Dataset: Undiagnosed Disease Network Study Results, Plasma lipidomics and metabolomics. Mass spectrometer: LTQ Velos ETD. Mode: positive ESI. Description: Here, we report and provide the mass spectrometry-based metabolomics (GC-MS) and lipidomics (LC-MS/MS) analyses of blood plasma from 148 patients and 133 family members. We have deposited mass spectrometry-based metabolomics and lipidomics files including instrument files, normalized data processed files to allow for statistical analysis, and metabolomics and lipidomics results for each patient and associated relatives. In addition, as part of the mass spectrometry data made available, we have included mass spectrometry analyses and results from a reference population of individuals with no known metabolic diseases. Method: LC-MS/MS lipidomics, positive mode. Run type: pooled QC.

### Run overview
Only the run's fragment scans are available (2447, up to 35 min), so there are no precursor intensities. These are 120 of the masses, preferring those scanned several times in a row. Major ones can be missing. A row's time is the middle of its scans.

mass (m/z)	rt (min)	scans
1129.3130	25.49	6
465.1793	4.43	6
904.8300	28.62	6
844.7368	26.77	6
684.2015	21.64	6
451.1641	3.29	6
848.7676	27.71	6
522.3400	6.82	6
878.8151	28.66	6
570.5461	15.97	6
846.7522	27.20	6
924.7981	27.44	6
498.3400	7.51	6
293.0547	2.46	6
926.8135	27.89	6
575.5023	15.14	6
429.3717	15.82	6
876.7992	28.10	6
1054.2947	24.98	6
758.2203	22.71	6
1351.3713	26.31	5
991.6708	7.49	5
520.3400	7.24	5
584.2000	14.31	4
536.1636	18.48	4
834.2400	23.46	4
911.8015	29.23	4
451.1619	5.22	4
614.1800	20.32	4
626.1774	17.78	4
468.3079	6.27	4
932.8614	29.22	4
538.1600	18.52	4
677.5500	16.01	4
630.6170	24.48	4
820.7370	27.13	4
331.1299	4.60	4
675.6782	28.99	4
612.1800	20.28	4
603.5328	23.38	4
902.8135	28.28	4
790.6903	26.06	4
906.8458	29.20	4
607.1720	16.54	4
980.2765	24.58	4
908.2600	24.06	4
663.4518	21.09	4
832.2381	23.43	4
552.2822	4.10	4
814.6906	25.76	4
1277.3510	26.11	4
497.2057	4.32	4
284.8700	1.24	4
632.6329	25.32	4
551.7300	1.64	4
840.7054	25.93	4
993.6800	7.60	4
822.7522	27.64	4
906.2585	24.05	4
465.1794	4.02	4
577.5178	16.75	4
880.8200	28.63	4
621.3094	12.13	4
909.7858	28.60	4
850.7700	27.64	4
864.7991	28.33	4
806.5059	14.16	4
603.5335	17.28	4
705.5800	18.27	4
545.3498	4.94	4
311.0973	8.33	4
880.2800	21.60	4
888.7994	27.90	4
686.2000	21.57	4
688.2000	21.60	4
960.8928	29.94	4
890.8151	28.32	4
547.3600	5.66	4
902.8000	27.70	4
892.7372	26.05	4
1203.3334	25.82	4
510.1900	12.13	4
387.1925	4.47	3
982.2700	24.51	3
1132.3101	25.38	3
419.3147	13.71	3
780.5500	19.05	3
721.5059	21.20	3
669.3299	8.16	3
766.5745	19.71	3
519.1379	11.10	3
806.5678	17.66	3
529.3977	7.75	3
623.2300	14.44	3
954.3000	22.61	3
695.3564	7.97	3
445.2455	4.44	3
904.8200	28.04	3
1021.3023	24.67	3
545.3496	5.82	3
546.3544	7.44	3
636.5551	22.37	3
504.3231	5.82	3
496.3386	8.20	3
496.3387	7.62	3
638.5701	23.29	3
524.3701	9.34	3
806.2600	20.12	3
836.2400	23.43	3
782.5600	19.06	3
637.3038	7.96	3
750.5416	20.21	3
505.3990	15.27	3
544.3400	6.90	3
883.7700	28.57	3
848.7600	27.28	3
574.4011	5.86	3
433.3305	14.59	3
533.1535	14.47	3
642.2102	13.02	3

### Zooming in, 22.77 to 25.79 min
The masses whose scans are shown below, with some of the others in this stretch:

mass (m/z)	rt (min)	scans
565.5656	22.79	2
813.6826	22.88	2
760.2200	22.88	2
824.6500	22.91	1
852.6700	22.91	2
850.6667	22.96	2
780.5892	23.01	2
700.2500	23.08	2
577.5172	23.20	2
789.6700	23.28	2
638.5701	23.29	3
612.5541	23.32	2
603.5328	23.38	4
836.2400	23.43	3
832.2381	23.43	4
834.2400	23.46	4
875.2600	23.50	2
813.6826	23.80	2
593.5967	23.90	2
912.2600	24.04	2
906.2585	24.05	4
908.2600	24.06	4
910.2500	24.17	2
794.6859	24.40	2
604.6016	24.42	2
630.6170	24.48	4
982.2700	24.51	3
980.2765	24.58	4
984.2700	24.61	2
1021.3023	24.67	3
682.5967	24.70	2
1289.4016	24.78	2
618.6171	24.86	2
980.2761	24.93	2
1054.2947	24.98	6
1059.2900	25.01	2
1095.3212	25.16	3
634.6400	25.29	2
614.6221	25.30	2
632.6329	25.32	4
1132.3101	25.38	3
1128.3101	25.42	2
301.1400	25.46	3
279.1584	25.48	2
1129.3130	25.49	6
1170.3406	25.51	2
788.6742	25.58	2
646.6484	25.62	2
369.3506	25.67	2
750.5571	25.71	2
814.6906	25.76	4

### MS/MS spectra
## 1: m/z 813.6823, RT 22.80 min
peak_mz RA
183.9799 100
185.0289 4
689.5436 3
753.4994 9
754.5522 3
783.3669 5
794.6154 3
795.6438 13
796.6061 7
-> Ion formula probably C47H94N2O6P+. A better scan would help confirm this. (p = 0.70)

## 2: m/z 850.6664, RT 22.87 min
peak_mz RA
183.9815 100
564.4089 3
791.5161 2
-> Ion formula probably C50H93NO7P+. A better scan would help confirm this. Some main peaks are unassigned, so the spectrum may be mixed.

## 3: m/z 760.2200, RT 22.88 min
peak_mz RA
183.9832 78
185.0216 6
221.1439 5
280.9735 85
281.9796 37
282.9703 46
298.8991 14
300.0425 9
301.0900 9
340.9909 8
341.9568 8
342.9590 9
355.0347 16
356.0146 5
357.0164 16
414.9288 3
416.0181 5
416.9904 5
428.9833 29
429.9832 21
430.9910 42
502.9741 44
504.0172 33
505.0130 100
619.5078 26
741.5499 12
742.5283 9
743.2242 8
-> Reads as siloxane background ion. A better scan would help confirm this. (p = 0.93)

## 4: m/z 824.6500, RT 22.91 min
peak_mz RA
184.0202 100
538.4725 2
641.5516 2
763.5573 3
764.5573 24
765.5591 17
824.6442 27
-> Ion formula probably C48H91NO7P+. A better scan would help confirm this. Some main peaks are unassigned, so the spectrum may be mixed.

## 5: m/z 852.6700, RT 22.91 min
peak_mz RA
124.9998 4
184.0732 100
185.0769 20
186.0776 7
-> Tentatively the lipid PC O-42:5 (C50H92NO7P, [M+H]+). The selected precursor is its M+2 isotope peak. (p = 0.66)

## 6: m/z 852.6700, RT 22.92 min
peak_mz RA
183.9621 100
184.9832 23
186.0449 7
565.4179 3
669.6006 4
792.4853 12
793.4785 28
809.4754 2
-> Ion formula probably C50H93NO7P+. The selected precursor is its M+2 isotope peak.

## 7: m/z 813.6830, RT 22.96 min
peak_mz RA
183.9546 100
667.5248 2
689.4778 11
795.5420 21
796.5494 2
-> Ion formula probably C47H94N2O6P+. A better scan would help confirm this.

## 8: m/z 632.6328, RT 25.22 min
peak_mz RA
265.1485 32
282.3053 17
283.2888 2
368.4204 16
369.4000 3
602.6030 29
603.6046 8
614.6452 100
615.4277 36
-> Ion formula probably C42H82NO2+. A better scan would help confirm this. Some main peaks are unassigned, so the spectrum may be mixed.

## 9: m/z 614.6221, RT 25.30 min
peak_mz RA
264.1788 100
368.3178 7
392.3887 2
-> Ion formula probably C42H80NO+. A better scan would help confirm this. Some main peaks are unassigned, so the spectrum may be mixed.

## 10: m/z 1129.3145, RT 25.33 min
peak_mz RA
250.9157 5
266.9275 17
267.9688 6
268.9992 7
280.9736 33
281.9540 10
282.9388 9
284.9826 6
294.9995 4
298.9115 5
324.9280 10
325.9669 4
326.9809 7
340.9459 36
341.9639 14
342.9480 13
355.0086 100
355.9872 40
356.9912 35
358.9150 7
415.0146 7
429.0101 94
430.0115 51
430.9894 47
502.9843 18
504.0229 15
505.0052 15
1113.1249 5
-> Reads as siloxane background ion. A better scan would help confirm this. (p = 0.93)

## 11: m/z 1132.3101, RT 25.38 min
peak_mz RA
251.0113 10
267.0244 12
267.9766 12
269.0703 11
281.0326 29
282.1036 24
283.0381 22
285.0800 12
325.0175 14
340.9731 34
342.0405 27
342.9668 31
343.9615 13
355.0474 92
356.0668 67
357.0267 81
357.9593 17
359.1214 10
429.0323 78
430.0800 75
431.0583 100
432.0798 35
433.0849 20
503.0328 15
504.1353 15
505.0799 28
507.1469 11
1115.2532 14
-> Reads as siloxane background ion. A better scan would help confirm this. (p = 0.93)

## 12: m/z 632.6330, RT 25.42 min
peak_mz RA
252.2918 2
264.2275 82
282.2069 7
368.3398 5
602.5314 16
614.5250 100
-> Reads as inorganic or metal-containing ion. A better scan would help confirm this. (p = 0.78)

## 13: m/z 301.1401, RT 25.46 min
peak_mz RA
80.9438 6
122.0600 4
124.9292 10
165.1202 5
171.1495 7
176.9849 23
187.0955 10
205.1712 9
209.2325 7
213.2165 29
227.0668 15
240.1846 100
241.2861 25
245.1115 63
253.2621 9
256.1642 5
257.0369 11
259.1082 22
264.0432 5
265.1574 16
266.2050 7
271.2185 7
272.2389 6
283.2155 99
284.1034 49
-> Ion formula probably C16H22NaO4+.

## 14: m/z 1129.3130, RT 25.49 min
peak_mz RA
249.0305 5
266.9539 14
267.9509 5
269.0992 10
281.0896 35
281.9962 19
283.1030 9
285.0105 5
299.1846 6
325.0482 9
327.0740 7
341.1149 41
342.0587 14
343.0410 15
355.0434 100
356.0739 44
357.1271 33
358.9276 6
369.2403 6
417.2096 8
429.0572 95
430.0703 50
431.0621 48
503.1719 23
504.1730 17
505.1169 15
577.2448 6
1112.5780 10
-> Reads as siloxane background ion. A better scan would help confirm this. (p = 0.93)

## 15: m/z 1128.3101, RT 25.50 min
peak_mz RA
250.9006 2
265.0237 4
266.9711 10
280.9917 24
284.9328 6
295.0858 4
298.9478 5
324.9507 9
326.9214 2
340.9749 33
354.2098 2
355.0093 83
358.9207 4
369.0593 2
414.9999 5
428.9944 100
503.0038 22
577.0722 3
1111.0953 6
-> Reads as siloxane background ion. A better scan would help confirm this. (p = 0.93)

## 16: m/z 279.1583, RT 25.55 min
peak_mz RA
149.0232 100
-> Likely formula C16H22O4 ([M+H]+, ion C16H23O4+). (p = 0.73). Likely class: Benzene and substituted derivatives. A better scan would help confirm this.
Ranked candidates for C16H22O4 [M+H]+:
Dibutyl phthalate, CCCCOC(=O)c1ccccc1C(=O)OCCCC, p=0.25
Diisobutyl phthalate, CC(C)COC(=O)c1ccccc1C(=O)OCC(C)C, p=0.07
Octyl hydrogen phthalate, CCCCCCCCOC(=O)c1ccccc1C(=O)O, p=0.07
not listed, p=0.61
Peaks:
149.0232 = C8H5O3+ (C8H18O lost)

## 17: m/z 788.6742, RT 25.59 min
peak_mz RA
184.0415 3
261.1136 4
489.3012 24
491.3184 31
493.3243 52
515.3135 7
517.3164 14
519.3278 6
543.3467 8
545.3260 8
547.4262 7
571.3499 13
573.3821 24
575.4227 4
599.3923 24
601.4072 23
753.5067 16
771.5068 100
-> Ion formula C49H90NO6+; adduct and structure open. A better scan would help confirm this. Some main peaks are unassigned, so the spectrum may be mixed.

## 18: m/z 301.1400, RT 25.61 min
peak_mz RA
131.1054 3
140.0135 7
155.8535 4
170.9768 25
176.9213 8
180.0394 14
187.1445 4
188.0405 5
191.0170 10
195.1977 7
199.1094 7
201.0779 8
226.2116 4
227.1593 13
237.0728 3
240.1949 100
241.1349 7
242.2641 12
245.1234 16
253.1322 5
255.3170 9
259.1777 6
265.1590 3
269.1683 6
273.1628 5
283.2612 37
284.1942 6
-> Ion formula probably C16H22NaO4+. A better scan would help confirm this.

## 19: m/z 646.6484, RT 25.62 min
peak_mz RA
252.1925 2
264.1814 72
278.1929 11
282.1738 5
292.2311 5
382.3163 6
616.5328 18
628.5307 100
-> Ion formula C43H84NO2+; adduct and structure open. A better scan would help confirm this. Some main peaks are unassigned, so the spectrum may be mixed.

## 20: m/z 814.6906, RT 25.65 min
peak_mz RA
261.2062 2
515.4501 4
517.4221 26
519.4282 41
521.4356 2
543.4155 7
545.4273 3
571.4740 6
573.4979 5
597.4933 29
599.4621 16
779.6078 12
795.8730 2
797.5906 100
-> Ion formula probably C51H92NO6+.

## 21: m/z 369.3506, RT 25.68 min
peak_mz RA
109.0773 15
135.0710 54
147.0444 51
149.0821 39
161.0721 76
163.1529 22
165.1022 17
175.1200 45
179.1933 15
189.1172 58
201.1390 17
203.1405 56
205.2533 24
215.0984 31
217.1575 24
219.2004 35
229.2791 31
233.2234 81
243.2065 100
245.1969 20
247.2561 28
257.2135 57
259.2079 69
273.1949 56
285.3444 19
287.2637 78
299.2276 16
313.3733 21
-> Ion formula probably C27H45+. A better scan would help confirm this. Some main peaks are unassigned, so the spectrum may be mixed.

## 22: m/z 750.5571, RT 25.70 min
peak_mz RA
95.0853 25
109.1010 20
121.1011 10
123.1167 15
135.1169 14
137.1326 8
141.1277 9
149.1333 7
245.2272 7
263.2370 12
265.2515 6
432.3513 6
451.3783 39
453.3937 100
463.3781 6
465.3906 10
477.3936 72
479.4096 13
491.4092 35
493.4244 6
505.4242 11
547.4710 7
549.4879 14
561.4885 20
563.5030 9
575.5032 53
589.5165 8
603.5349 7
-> Fragments with one fitting formula: 141.1277 C9H17O+, 137.1326 C10H17+, 135.1169 C10H15+, 123.1167 C9H15+, 121.1011 C9H13+, 109.1010 C8H13+, 95.0853 C7H11+.

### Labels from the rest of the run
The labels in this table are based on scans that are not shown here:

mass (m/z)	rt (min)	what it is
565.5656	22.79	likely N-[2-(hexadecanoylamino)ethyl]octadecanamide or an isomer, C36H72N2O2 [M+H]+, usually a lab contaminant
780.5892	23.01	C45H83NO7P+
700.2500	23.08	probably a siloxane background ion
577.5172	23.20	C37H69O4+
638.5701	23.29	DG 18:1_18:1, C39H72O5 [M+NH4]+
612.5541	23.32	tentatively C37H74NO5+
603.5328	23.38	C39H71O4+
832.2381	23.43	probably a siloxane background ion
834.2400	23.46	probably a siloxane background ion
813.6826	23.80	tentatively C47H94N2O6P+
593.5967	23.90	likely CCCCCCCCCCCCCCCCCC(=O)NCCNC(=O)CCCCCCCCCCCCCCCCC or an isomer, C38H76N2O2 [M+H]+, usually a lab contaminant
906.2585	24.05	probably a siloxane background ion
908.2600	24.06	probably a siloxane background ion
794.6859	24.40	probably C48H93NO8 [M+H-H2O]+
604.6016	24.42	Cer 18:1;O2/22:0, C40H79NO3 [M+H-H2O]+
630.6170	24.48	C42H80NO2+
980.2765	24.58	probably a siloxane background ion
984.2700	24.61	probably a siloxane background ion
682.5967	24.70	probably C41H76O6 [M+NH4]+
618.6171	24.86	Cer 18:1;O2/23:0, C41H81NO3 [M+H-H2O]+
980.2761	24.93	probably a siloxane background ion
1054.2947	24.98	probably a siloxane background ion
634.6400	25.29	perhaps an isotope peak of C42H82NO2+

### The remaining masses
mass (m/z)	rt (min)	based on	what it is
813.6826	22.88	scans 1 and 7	tentatively C47H94N2O6P+
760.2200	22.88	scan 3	probably a siloxane background ion
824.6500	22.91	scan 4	tentatively C48H91NO7P+ (the spectrum may be mixed)
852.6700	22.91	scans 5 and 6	perhaps an isotope peak of C50H93NO7P+
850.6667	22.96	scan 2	tentatively C50H93NO7P+ (the spectrum may be mixed)
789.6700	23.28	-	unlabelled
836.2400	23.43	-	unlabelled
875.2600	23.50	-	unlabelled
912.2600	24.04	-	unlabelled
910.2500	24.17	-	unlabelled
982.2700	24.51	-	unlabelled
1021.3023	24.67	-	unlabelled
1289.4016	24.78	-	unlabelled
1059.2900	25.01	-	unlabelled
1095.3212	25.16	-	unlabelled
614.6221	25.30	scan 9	tentatively C42H80NO+ (the spectrum may be mixed)
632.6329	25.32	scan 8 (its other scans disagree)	tentatively C42H82NO2+ (the spectrum may be mixed)
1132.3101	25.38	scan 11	probably a siloxane background ion
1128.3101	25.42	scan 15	probably a siloxane background ion
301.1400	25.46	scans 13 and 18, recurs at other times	tentatively C16H22NaO4+ (perhaps background, or a peak's tail)
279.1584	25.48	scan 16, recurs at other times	probably C16H22O4 [M+H]+ (perhaps background, or a peak's tail)
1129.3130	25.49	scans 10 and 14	probably a siloxane background ion
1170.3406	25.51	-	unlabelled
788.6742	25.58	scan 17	probably C49H90NO6+ (the spectrum may be mixed)
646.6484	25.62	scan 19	probably C43H84NO2+ (the spectrum may be mixed)
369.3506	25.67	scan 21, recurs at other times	tentatively C27H45+ (the spectrum may be mixed) (perhaps background, or a peak's tail)
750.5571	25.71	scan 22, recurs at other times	unlabelled (perhaps background, or a peak's tail)
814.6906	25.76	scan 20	tentatively C51H92NO6+